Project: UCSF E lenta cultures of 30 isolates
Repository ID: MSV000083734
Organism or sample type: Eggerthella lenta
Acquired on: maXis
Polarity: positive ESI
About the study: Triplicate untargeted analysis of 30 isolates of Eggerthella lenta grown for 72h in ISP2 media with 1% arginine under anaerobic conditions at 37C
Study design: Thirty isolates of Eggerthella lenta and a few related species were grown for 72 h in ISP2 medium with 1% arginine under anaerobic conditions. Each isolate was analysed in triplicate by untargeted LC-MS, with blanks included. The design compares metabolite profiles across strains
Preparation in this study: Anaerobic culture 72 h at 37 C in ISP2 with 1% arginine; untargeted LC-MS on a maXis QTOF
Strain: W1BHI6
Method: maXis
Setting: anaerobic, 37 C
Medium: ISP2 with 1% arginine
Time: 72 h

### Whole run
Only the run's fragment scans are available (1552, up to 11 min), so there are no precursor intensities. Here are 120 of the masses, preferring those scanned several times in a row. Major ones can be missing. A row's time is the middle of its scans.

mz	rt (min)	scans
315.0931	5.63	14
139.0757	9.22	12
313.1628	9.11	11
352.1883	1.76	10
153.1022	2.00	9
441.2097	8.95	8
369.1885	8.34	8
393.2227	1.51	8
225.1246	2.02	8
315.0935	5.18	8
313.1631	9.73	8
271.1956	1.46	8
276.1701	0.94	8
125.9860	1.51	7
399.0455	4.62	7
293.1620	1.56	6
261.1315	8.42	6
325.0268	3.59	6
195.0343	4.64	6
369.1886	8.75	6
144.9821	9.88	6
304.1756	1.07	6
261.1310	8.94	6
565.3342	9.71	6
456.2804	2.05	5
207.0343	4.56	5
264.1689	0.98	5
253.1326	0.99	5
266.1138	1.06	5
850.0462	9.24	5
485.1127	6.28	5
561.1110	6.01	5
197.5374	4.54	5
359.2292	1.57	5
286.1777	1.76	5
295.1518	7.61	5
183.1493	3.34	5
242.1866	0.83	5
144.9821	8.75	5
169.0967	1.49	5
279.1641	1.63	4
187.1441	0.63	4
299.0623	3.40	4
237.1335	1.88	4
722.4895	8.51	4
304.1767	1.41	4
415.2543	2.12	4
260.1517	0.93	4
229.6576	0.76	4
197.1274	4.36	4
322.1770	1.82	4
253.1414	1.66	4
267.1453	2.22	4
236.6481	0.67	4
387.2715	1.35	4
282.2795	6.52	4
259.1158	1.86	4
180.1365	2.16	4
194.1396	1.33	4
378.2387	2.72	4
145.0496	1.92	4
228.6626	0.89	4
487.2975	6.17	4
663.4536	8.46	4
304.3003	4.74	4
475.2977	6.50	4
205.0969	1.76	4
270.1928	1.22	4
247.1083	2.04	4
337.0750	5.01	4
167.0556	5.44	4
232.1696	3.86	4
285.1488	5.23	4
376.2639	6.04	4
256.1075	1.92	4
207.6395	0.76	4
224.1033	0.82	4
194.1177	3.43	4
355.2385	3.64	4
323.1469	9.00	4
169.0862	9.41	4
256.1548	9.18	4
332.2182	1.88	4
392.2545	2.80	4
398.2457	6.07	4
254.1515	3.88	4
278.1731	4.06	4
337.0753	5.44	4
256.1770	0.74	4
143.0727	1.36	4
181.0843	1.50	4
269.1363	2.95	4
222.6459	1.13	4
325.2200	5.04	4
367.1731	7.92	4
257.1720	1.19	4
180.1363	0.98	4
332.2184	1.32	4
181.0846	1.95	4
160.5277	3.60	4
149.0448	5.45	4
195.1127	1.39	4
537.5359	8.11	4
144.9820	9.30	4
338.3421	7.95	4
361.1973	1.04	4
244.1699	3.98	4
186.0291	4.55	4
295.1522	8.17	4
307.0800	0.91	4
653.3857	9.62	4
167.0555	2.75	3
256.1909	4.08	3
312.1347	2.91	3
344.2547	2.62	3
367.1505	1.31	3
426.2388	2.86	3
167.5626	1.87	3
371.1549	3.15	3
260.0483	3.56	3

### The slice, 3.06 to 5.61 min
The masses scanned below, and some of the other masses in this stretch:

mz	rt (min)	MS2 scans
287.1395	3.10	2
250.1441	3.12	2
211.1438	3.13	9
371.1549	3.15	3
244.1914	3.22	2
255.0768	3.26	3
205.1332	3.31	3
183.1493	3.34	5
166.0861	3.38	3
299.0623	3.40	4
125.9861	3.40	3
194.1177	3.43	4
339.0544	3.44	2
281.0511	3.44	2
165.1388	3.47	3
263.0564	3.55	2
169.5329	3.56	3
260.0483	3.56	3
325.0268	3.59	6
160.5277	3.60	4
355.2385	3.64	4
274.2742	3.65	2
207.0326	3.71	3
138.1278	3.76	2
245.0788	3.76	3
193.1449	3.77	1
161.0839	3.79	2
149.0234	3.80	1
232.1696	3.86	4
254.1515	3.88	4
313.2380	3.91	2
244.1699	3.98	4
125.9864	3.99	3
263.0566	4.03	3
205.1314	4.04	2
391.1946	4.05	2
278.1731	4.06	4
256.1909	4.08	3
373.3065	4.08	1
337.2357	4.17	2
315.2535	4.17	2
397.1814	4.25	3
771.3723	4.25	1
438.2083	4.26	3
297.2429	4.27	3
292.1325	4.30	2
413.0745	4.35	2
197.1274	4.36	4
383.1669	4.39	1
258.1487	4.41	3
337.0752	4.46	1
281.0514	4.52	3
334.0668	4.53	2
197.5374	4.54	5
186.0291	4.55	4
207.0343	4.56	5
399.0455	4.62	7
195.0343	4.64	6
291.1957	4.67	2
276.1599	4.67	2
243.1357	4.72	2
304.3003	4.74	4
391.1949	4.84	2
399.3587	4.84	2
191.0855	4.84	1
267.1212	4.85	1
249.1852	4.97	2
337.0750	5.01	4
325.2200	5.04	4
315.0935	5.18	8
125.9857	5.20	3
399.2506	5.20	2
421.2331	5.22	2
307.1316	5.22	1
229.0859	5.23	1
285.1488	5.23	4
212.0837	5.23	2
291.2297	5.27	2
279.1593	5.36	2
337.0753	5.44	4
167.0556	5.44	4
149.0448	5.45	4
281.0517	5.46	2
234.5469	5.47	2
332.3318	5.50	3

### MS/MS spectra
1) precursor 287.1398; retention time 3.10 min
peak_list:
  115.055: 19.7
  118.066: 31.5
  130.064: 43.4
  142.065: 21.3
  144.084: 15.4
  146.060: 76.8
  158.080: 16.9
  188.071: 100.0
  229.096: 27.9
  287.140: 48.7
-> C16H19N2O3+; most likely C16H18N2O3 as [M+H]+. No structure assigned. (p = 0.94).
Annotated peaks:
- 115.055: C9H7+ (C7H12N2O3 lost)
- 118.066: C8H8N+ (C8H11NO3 lost)
- 142.065: C10H8N+ (C6H11NO3 lost)
- 146.060: C9H8NO+ (C7H11NO2 lost)
- 188.071: C11H10NO2+ (C5H9NO lost)
- 287.140: C16H19N2O3+ precursor
Structure candidates for C16H18N2O3 [M+H]+, most likely first:
- CC(=O)C=C(C)NC(Cc1c[nH]c2ccccc12)C(=O)O, p=0.49
- other, p=0.51

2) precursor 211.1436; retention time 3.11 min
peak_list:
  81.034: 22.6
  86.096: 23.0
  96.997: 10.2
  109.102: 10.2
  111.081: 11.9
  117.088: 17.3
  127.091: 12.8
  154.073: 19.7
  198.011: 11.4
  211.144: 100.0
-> Best ion formula, uncertain: C11H19N2O2+. This scan alone may not settle the call.

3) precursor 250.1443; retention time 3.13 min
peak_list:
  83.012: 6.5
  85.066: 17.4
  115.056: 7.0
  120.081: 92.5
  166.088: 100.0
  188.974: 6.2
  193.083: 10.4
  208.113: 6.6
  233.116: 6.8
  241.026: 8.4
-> The ion is C14H20NO3+.

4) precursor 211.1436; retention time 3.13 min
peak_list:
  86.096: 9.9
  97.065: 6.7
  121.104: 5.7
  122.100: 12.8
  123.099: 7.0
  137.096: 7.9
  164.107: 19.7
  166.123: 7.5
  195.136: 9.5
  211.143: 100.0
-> Best ion formula, uncertain: C11H19N2O2+. This scan alone may not settle the call.

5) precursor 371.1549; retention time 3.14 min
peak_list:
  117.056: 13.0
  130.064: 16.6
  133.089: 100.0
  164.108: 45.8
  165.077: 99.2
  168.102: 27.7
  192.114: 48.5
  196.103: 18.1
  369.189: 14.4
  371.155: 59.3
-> Small ions: 164.108 C10H14NO+.

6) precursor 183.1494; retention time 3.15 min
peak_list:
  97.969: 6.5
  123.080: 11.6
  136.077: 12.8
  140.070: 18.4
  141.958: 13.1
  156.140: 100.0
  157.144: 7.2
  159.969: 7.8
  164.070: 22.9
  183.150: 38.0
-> Best ion formula, uncertain: C10H19N2O+. This scan alone may not settle the call.

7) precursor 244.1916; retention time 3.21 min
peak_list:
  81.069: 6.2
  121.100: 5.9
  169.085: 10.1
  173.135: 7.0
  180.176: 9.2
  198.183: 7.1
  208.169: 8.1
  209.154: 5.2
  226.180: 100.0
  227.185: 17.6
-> [M+H]+ of C13H25NO3; a weak lead is N-Undecanoylglycine, CCCCCCCCCCC(=O)NCC(=O)O or something close to it. (p = 0.58). Likely class: Carboxylic acids and derivatives.
Annotated peaks:
- 81.069: C6H9+ (C7H17NO3 lost)
- 180.176: C12H22N+ (CH2O2 + H2O lost)
- 208.169: C13H22NO+ (2 H2O lost)
- 209.154: C13H21O2+ (H2O + NH3 lost)
- 226.180: C13H24NO2+ (H2O lost)
Structure candidates for C13H25NO3 [M+H]+, most likely first:
- N-Undecanoylglycine, CCCCCCCCCCC(=O)NCC(=O)O, p=0.43
- other, p=0.57

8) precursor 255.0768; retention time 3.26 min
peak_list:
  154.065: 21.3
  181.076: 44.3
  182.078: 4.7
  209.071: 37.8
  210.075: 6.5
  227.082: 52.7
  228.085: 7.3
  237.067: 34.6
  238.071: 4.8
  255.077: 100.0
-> The ion is C14H11N2O3+. (p = 1.00).
Annotated peaks:
- 154.065: C11H8N+ (C3H3NO3 lost)
- 181.076: C12H9N2+ (C2H2O3 lost)
- 209.071: C13H9N2O+ (CH2O2 lost)
- 227.082: C13H11N2O2+ (CO lost)
- 237.067: C14H9N2O2+ (H2O lost)
- 255.077: C14H11N2O3+ precursor

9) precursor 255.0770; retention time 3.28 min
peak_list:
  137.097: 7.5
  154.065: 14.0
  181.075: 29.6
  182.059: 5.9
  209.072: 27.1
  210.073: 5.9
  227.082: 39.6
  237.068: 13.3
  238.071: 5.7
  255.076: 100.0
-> C14H11N2O3+; most likely C14H10N2O3 as [M+H]+. No structure assigned. (p = 0.85).
Annotated peaks:
- 154.065: C11H8N+ (C3H3NO3 lost)
- 182.059: C12H8NO+ (C2H3NO2 lost)
- 209.072: C13H9N2O+ (CH2O2 lost)
- 227.082: C13H11N2O2+ (CO lost)
- 255.076: C14H11N2O3+ precursor

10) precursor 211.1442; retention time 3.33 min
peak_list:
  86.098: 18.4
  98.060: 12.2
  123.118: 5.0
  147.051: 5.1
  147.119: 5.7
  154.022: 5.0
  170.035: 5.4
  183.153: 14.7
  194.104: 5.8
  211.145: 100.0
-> Best ion formula, uncertain: C11H19N2O2+.

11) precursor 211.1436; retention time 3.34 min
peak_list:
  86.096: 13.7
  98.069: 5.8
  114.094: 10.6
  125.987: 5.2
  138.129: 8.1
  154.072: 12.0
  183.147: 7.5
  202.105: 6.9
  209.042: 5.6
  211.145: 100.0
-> The ion is C11H19N2O2+. This scan alone may not settle the call.

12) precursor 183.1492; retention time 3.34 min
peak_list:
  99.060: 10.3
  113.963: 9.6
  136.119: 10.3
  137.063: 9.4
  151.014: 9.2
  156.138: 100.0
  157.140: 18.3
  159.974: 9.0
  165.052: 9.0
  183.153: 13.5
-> Best ion formula, uncertain: C10H19N2O+. (p = 0.57).
Annotated peaks:
- 156.138: C9H18NO+ (HCN lost)

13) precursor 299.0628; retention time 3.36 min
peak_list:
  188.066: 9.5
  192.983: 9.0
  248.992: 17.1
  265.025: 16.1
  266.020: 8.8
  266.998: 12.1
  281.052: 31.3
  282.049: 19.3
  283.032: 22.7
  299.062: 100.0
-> Losses from the precursor: H2O to 281.052.

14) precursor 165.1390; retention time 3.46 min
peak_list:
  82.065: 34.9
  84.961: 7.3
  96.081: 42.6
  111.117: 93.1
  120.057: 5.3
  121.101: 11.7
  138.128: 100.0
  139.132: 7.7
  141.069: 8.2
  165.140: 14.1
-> C10H17N2+; most likely C10H16N2 as [M+H]+. No structure assigned. (p = 0.96).
Annotated peaks:
- 82.065: C5H8N+ (C5H9N lost)
- 96.081: C6H10N+ (C4H7N lost)
- 111.117: C8H15+ (C2H2N2 lost)
- 121.101: C9H13+ (CH4N2 lost)
- 138.128: C9H16N+ (HCN lost)
- 165.140: C10H17N2+ precursor

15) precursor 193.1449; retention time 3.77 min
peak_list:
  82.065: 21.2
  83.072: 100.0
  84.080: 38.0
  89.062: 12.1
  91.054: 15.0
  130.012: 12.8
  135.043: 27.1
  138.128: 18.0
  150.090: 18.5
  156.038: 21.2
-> Small ions: 138.128 C9H16N+, 84.080 C5H10N+, 82.065 C5H8N+. Tentative formulas, best first: C10H17N4+, score 0.13.

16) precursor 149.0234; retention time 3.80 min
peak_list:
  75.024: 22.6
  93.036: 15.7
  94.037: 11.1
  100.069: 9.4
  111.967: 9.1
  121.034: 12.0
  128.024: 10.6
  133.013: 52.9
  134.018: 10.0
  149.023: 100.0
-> Best ion formula, uncertain: C8H5O3+.

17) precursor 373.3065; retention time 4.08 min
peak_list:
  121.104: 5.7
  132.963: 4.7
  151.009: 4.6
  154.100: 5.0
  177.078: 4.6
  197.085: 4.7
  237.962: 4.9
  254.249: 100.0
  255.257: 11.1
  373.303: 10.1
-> C20H41N2O4+; most likely C20H40N2O4 as [M+H]+. No structure assigned. (p = 0.75). Likely class: Carboxylic acids and derivatives.
Annotated peaks:
- 254.249: C16H32NO+ (C4H9NO3 lost)
- 373.303: C20H41N2O4+ precursor
Structure candidates for C20H40N2O4 [M+H]+, most likely first:
- CCCCCCCCCCCCCC(=O)NCCN(CCO)CC(=O)O, p=0.44
- other, p=0.56

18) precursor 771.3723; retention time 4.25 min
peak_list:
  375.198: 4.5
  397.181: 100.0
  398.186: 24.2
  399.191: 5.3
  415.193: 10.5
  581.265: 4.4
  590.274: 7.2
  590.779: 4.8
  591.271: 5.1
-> Best ion formula, uncertain: C44H60NaO6S2+. (p = 0.53)

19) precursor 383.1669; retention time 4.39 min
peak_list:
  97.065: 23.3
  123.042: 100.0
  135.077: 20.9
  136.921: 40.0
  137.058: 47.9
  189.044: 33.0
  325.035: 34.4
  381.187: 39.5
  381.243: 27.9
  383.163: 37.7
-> Unknown.

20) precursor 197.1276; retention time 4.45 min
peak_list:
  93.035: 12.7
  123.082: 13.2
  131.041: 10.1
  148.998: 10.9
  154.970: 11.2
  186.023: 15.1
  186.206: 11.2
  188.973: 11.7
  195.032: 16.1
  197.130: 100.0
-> Best ion formula, uncertain: C10H17N2O2+. This scan alone may not settle the call. Some main peaks are unassigned, so the spectrum may be mixed.

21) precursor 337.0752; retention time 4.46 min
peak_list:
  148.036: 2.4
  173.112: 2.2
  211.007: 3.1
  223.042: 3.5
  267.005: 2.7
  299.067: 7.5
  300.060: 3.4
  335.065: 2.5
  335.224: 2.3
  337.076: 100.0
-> Reads as siloxane background ion. This scan alone may not settle the call. (p = 0.93)

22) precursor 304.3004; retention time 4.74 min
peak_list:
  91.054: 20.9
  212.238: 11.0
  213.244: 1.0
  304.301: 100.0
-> [M]+ of C21H38N: Benzododecinium, CCCCCCCCCCCC[N+](C)(C)Cc1ccccc1, or an isomer much like it. (p = 0.93). Likely class: Benzene and substituted derivatives.
Annotated peaks:
- 91.054: C7H7+
- 212.238: C14H30N+ (C7H8 lost)
- 304.301: C21H38N+ precursor

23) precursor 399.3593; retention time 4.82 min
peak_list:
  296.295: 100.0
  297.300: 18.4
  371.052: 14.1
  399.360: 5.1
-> C23H47N2O3+; most likely C23H46N2O3 as [M+H]+. No structure assigned. (p = 0.99). Likely class: Carboxylic acids and derivatives.
Annotated peaks:
- 296.295: C19H38NO+ (C4H9NO2 lost)
- 399.360: C23H47N2O3+ precursor
Structure candidates for C23H46N2O3 [M+H]+, most likely first:
- pendecamaine, CCCCCCCCCCCCCCCC(=O)NCCC[N+](C)(C)CC(=O)[O-], p=0.49
- other, p=0.51

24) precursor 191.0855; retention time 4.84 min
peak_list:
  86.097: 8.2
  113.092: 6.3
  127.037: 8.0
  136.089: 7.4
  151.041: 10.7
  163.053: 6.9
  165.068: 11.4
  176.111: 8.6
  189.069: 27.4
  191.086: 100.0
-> Losses from the precursor: C2H4 to 163.053. Small ions: 86.097 C5H12N+.

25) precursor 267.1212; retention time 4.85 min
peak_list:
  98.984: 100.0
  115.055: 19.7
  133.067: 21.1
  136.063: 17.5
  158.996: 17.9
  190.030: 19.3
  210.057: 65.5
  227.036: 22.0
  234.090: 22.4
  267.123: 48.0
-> Best ion formula, uncertain: C12H20NaO5+. The call may need more than this one scan. Some main peaks are unassigned, so the spectrum may be mixed.

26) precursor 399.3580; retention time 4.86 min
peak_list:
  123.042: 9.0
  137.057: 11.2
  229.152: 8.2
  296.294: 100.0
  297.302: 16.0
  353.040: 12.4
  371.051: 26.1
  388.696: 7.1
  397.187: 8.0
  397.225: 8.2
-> C23H47N2O3+; most likely C23H46N2O3 as [M+H]+. No structure assigned. (p = 0.85).
Annotated peaks:
- 296.294: C19H38NO+ (C4H9NO2 lost)
Structure candidates for C23H46N2O3 [M+H]+, most likely first:
- pendecamaine, CCCCCCCCCCCCCCCC(=O)NCCC[N+](C)(C)CC(=O)[O-], p=0.49
- other, p=0.51

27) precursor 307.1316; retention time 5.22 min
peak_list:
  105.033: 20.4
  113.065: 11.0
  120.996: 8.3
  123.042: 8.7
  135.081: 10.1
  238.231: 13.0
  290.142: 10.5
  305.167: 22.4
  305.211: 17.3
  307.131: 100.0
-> The ion is C18H20NaO3+. Another ion of the same compound would help confirm this.

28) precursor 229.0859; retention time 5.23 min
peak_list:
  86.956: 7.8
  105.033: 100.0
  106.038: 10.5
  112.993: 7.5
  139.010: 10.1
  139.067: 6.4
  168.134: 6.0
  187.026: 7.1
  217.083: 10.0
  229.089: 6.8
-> C14H13O3+; most likely C14H12O3 as [M+H]+. No structure assigned. (p = 0.86).
Annotated peaks:
- 105.033: C7H5O+ (C7H8O2 lost)
- 229.089: C14H13O3+ precursor
Structure candidates for C14H12O3 [M+H]+, most likely first:
- Benzilic acid, O=C(O)C(O)(c1ccccc1)c1ccccc1, p=0.22
- 2-Methoxyphenyl benzoate, COc1ccccc1OC(=O)c1ccccc1, p=0.07
- (3-hydroxy-4-methylphenyl) benzoate, Cc1ccc(OC(=O)c2ccccc2)cc1O, p=0.04
- other, p=0.67

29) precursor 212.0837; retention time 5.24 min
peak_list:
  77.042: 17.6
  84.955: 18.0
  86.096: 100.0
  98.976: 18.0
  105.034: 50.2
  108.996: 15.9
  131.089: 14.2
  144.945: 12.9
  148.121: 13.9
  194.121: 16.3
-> Small ions: 86.096 C5H12N+.

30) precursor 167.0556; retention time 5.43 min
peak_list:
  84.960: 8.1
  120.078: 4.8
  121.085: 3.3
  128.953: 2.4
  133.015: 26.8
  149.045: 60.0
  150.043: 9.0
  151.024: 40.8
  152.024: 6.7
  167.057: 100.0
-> The ion is C5H11O6+. Another ion of the same compound would help confirm this. (p = 0.92).
Annotated peaks:
- 149.045: C5H9O5+ (H2O lost)
- 151.024: C4H7O6+ (CH4 lost)
- 167.057: C5H11O6+ precursor

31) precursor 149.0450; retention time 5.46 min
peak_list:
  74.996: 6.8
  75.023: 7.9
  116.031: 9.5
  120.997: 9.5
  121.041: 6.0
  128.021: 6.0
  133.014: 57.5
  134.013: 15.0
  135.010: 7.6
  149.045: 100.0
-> The ion is C5H9O5+. This scan alone may not settle the call.

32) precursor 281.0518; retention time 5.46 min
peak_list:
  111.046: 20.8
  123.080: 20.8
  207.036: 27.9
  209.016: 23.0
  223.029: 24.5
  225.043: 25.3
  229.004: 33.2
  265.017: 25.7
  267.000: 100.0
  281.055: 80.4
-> No confident match or formula.

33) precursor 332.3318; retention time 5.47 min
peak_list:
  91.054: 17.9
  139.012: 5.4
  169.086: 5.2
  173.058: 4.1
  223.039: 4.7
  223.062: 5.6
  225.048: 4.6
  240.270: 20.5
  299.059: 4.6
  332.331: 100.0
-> [M]+ of C23H42N; a weak lead is Benzyl-dimethyl-tetradecylammonium, CCCCCCCCCCCCCC[N+](C)(C)Cc1ccccc1 or something close to it.

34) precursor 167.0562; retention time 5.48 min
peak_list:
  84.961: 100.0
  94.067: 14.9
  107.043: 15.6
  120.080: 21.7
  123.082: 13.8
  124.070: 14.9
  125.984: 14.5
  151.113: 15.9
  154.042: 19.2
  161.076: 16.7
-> Reads as siloxane background ion. This scan alone may not settle the call. (p = 0.93)

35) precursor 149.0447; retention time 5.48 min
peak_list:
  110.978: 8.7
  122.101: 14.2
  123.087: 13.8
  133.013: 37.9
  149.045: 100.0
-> C5H9O5+; most likely C5H8O5 as [M+H]+. No structure assigned. (p = 0.83).
Annotated peaks:
- 133.013: C4H5O5+ (CH4 lost)
- 149.045: C5H9O5+ precursor
Structure candidates for C5H8O5 [M+H]+, most likely first:
- Ribono-1,4-lactone, O=C1OC(CO)C(O)C1O, p=0.34
- other, p=0.66

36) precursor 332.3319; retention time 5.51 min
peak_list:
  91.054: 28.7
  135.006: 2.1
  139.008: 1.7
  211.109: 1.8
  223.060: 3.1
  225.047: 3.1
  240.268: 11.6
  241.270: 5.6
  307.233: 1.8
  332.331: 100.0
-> The ion is C23H42N+. (p = 0.99). Likely class: Benzene and substituted derivatives.
Annotated peaks:
- 91.054: C7H7+
- 240.268: C16H34N+ (C7H8 lost)
- 332.331: C23H42N+ precursor

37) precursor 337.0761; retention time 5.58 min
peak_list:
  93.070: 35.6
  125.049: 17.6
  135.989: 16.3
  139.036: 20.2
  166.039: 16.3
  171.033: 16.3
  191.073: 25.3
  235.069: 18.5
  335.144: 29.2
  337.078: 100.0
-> Small ions: 93.070 C7H9+.

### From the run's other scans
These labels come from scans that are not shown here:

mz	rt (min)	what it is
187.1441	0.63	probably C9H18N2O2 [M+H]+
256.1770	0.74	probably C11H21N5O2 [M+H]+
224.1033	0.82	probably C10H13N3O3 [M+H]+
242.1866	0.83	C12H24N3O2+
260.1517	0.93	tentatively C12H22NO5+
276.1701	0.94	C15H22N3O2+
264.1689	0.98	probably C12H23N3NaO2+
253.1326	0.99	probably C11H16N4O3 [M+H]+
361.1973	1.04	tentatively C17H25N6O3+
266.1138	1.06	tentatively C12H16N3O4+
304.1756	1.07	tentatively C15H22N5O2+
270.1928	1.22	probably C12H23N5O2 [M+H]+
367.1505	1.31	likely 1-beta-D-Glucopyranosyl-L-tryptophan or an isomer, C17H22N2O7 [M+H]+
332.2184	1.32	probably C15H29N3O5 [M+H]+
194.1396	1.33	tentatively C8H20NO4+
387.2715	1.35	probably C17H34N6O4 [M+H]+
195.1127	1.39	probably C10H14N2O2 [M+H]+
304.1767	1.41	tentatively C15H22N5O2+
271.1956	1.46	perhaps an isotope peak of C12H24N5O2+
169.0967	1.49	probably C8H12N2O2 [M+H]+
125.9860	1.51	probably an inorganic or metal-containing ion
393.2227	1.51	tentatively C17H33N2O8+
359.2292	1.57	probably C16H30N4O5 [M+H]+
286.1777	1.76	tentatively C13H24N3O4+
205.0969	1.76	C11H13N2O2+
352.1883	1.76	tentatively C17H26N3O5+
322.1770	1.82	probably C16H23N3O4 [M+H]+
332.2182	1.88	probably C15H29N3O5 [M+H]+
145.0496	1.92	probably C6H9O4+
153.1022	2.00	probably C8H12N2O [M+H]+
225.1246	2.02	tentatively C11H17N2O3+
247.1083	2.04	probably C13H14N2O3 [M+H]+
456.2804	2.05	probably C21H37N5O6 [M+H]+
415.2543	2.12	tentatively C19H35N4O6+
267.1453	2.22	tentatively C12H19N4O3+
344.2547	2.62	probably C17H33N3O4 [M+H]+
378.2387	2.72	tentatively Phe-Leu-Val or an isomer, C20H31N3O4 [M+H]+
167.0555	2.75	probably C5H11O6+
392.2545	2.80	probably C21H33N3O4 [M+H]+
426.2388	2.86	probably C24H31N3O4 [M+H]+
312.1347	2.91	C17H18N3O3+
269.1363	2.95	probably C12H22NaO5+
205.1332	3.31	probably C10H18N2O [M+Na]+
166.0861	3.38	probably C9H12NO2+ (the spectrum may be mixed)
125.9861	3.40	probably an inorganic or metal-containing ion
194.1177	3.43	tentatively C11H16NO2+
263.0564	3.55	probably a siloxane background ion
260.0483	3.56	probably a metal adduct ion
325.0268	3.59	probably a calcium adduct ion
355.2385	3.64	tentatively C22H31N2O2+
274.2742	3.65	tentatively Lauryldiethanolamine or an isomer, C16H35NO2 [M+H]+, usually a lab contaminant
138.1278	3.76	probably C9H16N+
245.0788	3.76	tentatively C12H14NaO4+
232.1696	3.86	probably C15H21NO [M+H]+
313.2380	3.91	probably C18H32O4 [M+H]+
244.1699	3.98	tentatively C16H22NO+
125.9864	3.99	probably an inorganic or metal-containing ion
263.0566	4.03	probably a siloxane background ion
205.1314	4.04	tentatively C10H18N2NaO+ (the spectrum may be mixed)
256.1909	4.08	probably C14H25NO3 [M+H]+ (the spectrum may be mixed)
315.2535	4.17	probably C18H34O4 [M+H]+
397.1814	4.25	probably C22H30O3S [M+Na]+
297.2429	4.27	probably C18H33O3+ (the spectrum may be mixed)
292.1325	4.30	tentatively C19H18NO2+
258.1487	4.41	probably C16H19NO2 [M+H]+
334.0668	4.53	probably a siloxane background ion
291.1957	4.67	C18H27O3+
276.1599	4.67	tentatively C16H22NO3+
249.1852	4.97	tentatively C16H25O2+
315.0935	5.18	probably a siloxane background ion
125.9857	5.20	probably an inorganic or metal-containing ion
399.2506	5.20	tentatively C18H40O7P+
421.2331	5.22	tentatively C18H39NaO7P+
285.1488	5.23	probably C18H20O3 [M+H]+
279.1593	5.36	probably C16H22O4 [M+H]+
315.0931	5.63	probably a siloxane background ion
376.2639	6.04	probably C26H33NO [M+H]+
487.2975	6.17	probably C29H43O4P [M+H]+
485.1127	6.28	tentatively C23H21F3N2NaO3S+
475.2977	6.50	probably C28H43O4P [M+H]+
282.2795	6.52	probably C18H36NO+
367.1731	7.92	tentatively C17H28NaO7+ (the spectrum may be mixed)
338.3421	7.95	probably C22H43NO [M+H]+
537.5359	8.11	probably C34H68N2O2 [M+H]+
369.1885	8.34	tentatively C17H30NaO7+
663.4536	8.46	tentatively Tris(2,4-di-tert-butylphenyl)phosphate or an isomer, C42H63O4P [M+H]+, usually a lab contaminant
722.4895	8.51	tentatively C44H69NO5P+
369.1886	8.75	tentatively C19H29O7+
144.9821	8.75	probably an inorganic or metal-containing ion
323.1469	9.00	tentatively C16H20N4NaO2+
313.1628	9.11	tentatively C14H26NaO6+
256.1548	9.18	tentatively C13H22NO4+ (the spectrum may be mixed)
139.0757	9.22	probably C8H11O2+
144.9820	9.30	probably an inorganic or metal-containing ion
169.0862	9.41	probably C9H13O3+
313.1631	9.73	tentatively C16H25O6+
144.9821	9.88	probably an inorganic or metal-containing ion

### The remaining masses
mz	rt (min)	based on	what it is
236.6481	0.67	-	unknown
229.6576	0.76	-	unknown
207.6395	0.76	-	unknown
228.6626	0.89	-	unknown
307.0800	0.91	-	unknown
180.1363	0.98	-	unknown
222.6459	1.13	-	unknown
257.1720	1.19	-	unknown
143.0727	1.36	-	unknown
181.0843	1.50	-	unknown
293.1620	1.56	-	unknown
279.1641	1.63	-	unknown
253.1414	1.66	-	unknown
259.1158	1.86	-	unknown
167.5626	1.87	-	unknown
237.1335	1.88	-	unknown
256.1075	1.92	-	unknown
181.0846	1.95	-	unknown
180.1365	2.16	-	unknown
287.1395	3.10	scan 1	probably C16H18N2O3 [M+H]+
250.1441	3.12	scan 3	probably C14H20NO3+
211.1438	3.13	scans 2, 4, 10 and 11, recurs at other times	tentatively C11H19N2O2+ (perhaps background, or a peak's tail)
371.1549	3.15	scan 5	unknown
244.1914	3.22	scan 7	tentatively N-Undecanoylglycine or an isomer, C13H25NO3 [M+H]+
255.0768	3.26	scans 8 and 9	probably C14H10N2O3 [M+H]+
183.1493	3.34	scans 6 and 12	tentatively C10H19N2O+
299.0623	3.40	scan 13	unknown
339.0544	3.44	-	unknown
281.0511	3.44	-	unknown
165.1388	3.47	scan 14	probably C10H16N2 [M+H]+
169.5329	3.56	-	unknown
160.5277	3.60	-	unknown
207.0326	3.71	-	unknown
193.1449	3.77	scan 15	unknown
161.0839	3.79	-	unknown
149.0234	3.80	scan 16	tentatively C8H5O3+
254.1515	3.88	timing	probably [M+Na]+ of the molecule that gives 232.1696 (C15H21NO)
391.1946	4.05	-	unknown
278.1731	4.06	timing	probably [M+Na]+ of the molecule that gives 256.1909 (C14H25NO3)
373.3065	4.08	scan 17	probably C20H40N2O4 [M+H]+
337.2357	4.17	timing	probably [M+Na]+ of the molecule that gives 315.2535 (C18H34O4)
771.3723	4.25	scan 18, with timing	probably [2M+Na]+ of the molecule that gives 397.1814 (C22H30O3S)
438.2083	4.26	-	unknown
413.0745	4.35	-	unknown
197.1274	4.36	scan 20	tentatively C10H17N2O2+ (the spectrum may be mixed)
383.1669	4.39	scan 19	unknown
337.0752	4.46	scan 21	probably a siloxane background ion
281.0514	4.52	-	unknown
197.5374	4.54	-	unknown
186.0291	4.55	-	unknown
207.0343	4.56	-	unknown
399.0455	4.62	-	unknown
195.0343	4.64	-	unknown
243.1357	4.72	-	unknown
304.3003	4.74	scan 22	Benzododecinium or an isomer, C21H38N [M]+, usually a lab contaminant
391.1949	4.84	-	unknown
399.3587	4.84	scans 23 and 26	probably C23H46N2O3 [M+H]+
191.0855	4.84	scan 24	unknown
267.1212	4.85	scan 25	tentatively C12H20NaO5+ (the spectrum may be mixed)
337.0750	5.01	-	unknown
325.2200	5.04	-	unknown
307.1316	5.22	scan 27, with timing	probably [M+Na]+ of the molecule that gives 285.1488 (C18H20O3)
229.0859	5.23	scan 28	probably C14H12O3 [M+H]+
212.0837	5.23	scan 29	unknown
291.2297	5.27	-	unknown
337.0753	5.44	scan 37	unknown
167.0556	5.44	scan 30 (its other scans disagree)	probably C5H11O6+
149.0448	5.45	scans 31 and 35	probably C5H8O5 [M+H]+
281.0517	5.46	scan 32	unknown
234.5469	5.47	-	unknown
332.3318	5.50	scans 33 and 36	tentatively Benzyl-dimethyl-tetradecylammonium or an isomer, C23H42N [M]+, usually a lab contaminant
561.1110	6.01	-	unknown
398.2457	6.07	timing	probably [M+Na]+ of the molecule that gives 376.2639 (C26H33NO)
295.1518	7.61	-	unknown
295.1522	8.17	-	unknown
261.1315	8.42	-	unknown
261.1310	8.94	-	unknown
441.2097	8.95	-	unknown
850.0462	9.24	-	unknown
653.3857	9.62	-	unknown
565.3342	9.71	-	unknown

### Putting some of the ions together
- At 3.86 min, 2 masses probably come from one molecule, C15H21NO: 232.1696 [M+H]+ and 254.1515 [M+Na]+.
- At 4.08 min, 2 masses probably come from one molecule, C14H25NO3: 256.1909 [M+H]+ and 278.1731 [M+Na]+.
- At 4.17 min, 2 masses probably come from one molecule, C18H34O4: 315.2535 [M+H]+ and 337.2357 [M+Na]+.
- At 4.25 min, 2 masses probably come from one molecule, C22H30O3S: 397.1814 [M+Na]+ and 771.3723 [2M+Na]+.
- At 5.23 min, 2 masses probably come from one molecule, C18H20O3: 285.1488 [M+H]+ and 307.1316 [M+Na]+.
- At 6.04 min, 2 masses probably come from one molecule, C26H33NO: 376.2639 [M+H]+ and 398.2457 [M+Na]+.